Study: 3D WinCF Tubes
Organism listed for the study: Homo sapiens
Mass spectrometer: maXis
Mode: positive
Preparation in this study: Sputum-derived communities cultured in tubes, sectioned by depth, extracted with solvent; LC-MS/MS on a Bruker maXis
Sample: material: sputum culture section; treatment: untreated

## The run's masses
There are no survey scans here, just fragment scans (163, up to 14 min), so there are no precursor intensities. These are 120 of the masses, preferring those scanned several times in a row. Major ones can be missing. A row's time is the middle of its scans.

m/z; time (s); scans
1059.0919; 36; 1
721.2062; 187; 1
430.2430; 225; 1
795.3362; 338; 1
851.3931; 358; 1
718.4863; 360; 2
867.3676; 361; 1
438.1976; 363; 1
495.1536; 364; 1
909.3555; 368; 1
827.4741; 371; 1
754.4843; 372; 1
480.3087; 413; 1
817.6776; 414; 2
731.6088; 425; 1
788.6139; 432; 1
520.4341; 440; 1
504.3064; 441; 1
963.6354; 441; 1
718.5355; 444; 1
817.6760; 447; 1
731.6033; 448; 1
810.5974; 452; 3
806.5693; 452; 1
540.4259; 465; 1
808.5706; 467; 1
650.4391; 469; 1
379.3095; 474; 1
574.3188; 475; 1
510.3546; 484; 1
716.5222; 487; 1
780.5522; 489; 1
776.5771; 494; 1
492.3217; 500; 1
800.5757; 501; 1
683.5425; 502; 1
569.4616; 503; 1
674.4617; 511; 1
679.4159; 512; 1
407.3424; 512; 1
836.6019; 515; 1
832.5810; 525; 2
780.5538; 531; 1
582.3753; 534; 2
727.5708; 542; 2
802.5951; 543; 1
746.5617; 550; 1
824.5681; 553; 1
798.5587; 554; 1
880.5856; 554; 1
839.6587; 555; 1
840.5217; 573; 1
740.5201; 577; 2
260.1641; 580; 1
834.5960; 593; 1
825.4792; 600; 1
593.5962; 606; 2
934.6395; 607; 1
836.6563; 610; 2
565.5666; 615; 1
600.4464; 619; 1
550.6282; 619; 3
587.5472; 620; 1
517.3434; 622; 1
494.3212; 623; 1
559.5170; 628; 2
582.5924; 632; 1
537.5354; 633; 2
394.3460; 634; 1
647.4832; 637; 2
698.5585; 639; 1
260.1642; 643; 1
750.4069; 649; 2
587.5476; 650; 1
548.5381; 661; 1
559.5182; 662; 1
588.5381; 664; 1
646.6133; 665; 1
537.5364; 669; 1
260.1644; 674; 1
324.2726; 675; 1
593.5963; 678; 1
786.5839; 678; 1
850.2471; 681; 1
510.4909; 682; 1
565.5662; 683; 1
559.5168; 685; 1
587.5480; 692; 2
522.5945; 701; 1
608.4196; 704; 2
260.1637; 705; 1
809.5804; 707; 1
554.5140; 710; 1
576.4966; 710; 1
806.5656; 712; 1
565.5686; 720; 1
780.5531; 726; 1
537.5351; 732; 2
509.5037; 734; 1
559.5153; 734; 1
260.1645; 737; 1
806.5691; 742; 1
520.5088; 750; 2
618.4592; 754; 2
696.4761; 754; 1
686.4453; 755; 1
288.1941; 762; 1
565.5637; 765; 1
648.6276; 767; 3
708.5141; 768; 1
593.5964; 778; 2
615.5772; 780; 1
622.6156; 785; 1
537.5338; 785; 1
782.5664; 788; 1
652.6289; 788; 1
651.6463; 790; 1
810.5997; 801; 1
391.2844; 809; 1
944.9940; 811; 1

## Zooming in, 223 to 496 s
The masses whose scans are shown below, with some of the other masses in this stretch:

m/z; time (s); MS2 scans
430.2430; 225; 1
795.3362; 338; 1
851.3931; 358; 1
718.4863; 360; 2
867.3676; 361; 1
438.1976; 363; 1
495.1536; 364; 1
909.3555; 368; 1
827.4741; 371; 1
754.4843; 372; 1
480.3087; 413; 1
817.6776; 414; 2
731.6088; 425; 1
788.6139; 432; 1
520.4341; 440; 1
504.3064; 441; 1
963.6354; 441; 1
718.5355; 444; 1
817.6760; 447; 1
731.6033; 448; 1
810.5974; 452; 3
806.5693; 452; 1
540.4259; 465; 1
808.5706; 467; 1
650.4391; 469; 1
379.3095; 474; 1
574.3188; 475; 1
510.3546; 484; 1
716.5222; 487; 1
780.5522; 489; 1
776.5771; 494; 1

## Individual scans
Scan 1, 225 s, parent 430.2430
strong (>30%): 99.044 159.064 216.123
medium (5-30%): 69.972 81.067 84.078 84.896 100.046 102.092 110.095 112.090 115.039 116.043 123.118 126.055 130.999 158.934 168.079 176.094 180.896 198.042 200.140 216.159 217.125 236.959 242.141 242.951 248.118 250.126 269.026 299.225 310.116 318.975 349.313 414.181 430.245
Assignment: Tentative composition C21H36NO8+.
Peak assignments:
- 99.044: C5H7O2+
- 110.095: C7H12N+
- 115.039: C5H7O3+
- 123.118: C9H15+
- 126.055: C6H8NO2+
- 159.064: C7H11O4+
- 168.079: C12H10N+
- 216.123: C10H18NO4+
- 216.159: C11H22NO3+
- 250.126: C10H20NO6+
- 430.245: C21H36NO8+ (precursor)

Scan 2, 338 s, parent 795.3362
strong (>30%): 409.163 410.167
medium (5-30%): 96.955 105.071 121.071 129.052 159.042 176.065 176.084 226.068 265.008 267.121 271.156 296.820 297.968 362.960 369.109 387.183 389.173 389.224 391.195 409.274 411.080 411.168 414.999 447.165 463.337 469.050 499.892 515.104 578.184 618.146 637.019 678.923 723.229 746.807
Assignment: Tentative composition C44H52NaO12+. Another ion of the same compound would help confirm this.
Peak assignments:
- 105.071: C8H9+
- 129.052: C4H10NaO3+
- 159.042: C8H8NaO2+
- 387.183: C15H31O11+
- 447.165: C23H27O9+

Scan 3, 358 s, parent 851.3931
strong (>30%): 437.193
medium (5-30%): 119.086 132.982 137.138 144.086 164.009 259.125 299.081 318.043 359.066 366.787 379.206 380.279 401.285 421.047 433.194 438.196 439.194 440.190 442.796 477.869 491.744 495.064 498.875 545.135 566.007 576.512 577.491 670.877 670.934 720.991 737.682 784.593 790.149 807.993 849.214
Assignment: Tentative composition C48H60NaO12+. A better scan would help confirm this.

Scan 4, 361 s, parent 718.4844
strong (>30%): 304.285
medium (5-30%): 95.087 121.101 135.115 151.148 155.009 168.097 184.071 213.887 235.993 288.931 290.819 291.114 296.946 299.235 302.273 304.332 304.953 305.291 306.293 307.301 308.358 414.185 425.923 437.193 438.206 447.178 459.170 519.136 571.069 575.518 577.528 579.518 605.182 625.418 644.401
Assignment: Small ions: 151.148 C11H19+, 121.101 C9H13+.

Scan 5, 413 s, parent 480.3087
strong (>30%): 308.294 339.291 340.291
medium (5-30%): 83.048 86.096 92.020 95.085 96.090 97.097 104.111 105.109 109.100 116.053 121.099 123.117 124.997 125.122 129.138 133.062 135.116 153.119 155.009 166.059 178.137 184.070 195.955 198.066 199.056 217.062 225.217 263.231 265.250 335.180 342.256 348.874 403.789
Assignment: The ion is C23H47NO7P+.

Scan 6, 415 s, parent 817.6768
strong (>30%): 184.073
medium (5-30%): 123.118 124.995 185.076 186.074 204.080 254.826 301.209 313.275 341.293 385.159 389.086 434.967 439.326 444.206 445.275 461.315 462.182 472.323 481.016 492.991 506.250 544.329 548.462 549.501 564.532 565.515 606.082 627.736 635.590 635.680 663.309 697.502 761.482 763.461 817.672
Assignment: Likely the lipid PC O-38:2 (C46H90NO7P, [M+NH4]+).
Peak assignments:
- 123.118: C9H15+
- 204.080: C15H10N+
- 439.326: C21H48N2O5P+
- 461.315: C23H46N2O5P+
- 564.532: C36H70NO3+
- 565.515: C36H69O4+
- 635.680: C42H87N2O+
- 817.672: C46H94N2O7P+ (precursor)

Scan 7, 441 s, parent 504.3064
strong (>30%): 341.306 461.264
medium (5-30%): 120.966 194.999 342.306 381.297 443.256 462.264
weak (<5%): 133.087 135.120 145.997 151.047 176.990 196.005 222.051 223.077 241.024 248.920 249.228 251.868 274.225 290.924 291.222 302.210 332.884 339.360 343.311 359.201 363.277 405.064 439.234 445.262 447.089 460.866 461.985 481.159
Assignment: C23H48NO7P, [M+Na]+: LPE 18:0 or an isomer (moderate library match). Compound class: lysophosphatidylethanolamine.
Peak assignments:
- 145.997: C2H6NNaO3P+
- 341.306: C21H41O3+
- 381.297: C21H42NaO4+
- 443.256: C21H41NaO6P+
- 461.264: C21H43NaO7P+

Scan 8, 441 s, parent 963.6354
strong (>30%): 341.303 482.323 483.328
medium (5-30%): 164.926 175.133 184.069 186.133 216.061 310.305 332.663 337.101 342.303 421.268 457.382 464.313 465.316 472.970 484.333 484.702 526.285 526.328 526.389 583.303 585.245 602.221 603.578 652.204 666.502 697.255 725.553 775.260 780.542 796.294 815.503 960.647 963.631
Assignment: Comes out with scan 7, and together they fit one molecule, C23H48NO7P, as [M+Na]+ there and [2M+H]+ here. The ion is then C46H97N2O14P2+.
Peak assignments:
- 175.133: C9H19O3+
- 216.061: C5H15NO6P+
- 341.303: C21H41O3+
- 585.245: C21H47O14P2+
- 666.502: C35H73NO8P+
- 963.631: C46H97N2O14P2+ (precursor)

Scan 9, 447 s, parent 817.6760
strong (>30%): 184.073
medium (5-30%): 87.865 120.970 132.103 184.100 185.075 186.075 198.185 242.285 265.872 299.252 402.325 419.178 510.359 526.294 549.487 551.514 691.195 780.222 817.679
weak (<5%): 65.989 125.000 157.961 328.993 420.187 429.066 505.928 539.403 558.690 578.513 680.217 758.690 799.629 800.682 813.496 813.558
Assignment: Tentative composition C46H94N2O7P+.
Peak assignments:
- 125.000: C2H6O4P+
- 198.185: C12H24NO+
- 242.285: C16H36N+
- 539.403: C28H60O7P+
- 551.514: C34H67N2O3+
- 578.513: C36H68NO4+
- 817.679: C46H94N2O7P+ (precursor)

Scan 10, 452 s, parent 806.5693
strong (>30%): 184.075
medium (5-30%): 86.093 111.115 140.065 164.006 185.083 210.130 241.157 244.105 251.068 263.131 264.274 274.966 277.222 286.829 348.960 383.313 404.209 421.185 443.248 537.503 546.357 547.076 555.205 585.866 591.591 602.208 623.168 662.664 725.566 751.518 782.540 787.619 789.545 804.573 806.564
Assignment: Fragments are those of a phosphatidylcholine. Mass fits PC 38:6, C46H80NO8P, as [M+H]+.
Peak assignments:
- 111.115: C8H15+
- 383.313: C23H43O4+
- 537.503: C38H65O+
- 546.357: C28H53NO7P+
- 751.518: C43H76O8P+
- 789.545: C46H78O8P+
- 806.564: C46H81NO8P+ (precursor)

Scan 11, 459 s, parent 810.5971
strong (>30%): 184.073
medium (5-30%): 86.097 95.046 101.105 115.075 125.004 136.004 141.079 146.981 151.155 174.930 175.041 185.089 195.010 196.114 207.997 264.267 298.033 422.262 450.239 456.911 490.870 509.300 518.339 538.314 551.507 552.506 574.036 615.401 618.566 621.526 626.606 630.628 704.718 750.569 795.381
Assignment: Likely the lipid PC 38:4 (C46H84NO8P, [M+H]+).
Peak assignments:
- 86.097: C5H12N+
- 115.075: C6H11O2+
- 264.267: C18H34N+
- 509.300: C28H46O6P+
- 615.401: C33H60O8P+
- 626.606: C39H80NO4+

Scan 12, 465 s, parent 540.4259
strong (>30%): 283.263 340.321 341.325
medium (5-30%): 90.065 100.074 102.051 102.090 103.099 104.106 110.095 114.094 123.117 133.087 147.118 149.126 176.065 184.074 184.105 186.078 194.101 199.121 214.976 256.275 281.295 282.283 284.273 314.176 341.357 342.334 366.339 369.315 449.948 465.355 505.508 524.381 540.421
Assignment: Tentative composition C31H58NO6+. A better scan would help confirm this.
Peak assignments:
- 100.074: C5H10NO+
- 102.090: C5H12NO+
- 104.106: C5H14NO+
- 110.095: C7H12N+
- 123.117: C9H15+
- 194.101: C7H16NO5+
- 283.263: C18H35O2+
- 340.321: C21H42NO2+
- 342.334: C21H44NO2+
- 465.355: C28H49O5+
- 540.421: C31H58NO6+ (precursor)

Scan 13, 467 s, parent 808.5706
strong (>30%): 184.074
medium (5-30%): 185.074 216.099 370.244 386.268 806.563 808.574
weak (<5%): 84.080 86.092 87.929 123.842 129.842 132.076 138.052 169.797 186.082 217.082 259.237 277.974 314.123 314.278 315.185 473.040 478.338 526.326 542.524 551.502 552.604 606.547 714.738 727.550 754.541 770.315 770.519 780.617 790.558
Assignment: [M+H]+ of C42H82NO11P; a weak lead is CCCCCCCCCCCCCCCC(=O)OCC(COP(=O)([O-])OCC[N+](C)(C)C)OC(=O)CCCCCCCC1OOC(CCCCCCCC)O1 or something close to it. Class: Glycerophospholipids.
Peak assignments:
- 84.080: C5H10N+
- 216.099: C6H19NO5P+
- 217.082: C6H18O6P+
- 370.244: C16H36NO8+
- 478.338: C24H48NO8+
- 727.550: C38H80O10P+
- 790.558: C42H81NO10P+
- 808.574: C42H83NO11P+ (precursor)

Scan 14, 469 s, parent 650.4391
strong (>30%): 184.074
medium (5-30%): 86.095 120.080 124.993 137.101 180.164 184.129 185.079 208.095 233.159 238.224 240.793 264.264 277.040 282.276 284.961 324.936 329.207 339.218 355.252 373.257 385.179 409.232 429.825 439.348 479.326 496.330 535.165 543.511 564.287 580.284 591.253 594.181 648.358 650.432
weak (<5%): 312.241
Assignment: Likely the lipid PC 25:1;O (C33H64NO9P, [M+H]+).
Peak assignments:
- 86.095: C5H12N+
- 120.080: C8H10N+
- 208.095: C11H14NO3+
- 282.276: C18H36NO+
- 329.207: C14H34O6P+
- 373.257: C20H37O6+
- 409.232: C19H38O7P+
- 650.432: C33H65NO9P+ (precursor)

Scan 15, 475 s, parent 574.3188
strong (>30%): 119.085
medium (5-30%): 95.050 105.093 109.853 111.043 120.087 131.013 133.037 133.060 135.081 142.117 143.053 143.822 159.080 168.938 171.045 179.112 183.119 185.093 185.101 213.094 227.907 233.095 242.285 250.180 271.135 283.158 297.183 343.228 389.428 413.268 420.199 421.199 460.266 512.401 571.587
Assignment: Small ions: 119.085 C9H11+, 95.050 C6H7O+.

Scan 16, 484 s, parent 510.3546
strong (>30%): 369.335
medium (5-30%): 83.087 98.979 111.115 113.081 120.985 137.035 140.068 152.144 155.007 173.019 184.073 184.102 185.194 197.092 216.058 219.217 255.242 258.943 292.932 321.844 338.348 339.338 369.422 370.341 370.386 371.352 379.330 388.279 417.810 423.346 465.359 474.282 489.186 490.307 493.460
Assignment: Tentative composition C25H53NO7P+. Class: Glycerophospholipids.
Peak assignments:
- 111.115: C8H15+
- 137.035: C4H10O3P+
- 152.144: C10H18N+
- 173.019: C3H10O6P+
- 197.092: C7H18O4P+
- 369.335: C23H45O3+
- 371.352: C23H47O3+
- 379.330: C21H48O3P+

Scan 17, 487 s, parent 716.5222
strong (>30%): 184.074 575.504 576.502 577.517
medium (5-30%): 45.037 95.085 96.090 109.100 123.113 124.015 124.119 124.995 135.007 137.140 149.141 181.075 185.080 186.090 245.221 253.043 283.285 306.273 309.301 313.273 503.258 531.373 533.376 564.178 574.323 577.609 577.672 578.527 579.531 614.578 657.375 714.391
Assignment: The ion is C39H75NO8P+. Class: Glycerophospholipids.
Peak assignments:
- 95.085: C7H11+
- 109.100: C8H13+
- 124.015: C2H7NO3P+
- 186.090: C12H12NO+
- 313.273: C19H37O3+
- 575.504: C37H67O4+
- 577.517: C37H69O4+
- 579.531: C37H71O4+

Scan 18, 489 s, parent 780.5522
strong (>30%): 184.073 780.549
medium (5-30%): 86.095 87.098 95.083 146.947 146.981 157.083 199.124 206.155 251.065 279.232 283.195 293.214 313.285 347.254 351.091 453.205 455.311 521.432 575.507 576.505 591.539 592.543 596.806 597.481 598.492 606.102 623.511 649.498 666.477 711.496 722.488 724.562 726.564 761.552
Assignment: Likely the lipid PC 36:5 (C44H78NO8P, [M+H]+).
Peak assignments:
- 86.095: C5H12N+
- 146.947: C3O5P+
- 279.232: C18H31O2+
- 313.285: C23H37+
- 347.254: C22H35O3+
- 453.205: C23H34O7P+
- 576.505: C33H71NO4P+
- 623.511: C38H72O4P+
- 711.496: C40H72O8P+
- 724.562: C42H79NO6P+
- 780.549: C44H79NO8P+ (precursor)

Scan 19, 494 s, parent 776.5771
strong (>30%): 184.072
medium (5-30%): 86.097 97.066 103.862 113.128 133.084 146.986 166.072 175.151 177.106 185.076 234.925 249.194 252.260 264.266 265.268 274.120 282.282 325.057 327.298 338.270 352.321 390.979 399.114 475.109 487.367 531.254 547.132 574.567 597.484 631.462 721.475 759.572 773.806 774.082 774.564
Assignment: Tentative composition C42H83NO9P+. Class: Glycerophospholipids.
Peak assignments:
- 86.097: C5H12N+
- 264.266: C18H34N+
- 338.270: C20H36NO3+
- 352.321: C22H42NO2+

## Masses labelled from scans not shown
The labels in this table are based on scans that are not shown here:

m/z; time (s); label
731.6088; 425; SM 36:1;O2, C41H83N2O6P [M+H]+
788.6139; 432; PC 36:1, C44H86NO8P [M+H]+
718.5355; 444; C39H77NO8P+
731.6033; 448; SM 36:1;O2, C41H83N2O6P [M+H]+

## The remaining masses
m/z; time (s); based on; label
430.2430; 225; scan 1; tentatively C21H36NO8+
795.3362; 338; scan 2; tentatively C44H52NaO12+
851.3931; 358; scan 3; tentatively C48H60NaO12+
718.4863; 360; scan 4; not assigned
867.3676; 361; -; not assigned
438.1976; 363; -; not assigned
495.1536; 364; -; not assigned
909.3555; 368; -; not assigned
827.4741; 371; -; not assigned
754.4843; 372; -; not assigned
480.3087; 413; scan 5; probably C23H47NO7P+
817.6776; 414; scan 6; likely PC O-38:2, C46H90NO7P [M+NH4]+
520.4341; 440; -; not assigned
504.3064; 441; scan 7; tentatively LPE 18:0 or an isomer, C23H48NO7P [M+Na]+
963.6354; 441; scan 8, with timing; probably [2M+H]+ of the molecule that gives 504.3064 (tentatively LPE 18:0 or an isomer)
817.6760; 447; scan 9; tentatively C46H94N2O7P+
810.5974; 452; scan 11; likely PC 38:4, C46H84NO8P [M+H]+
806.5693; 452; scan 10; PC 38:6, C46H80NO8P [M+H]+
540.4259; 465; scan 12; tentatively C31H58NO6+
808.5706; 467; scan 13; tentatively CCCCCCCCCCCCCCCC(=O)OCC(COP(=O)([O-])OCC[N+](C)(C)C)OC(=O)CCCCCCCC1OOC(CCCCCCCC)O1 or an isomer, C42H82NO11P [M+H]+
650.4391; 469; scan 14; likely PC 25:1;O, C33H64NO9P [M+H]+
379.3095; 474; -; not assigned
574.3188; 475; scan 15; not assigned
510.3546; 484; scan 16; tentatively C25H53NO7P+
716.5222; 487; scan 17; C39H75NO8P+
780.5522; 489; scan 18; likely PC 36:5, C44H78NO8P [M+H]+
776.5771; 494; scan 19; tentatively C42H83NO9P+

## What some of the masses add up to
- At 441 s, 2 masses probably come from one molecule, tentatively LPE 18:0 or an isomer (C23H48NO7P): 504.3064 [M+Na]+ and 963.6354 [2M+H]+.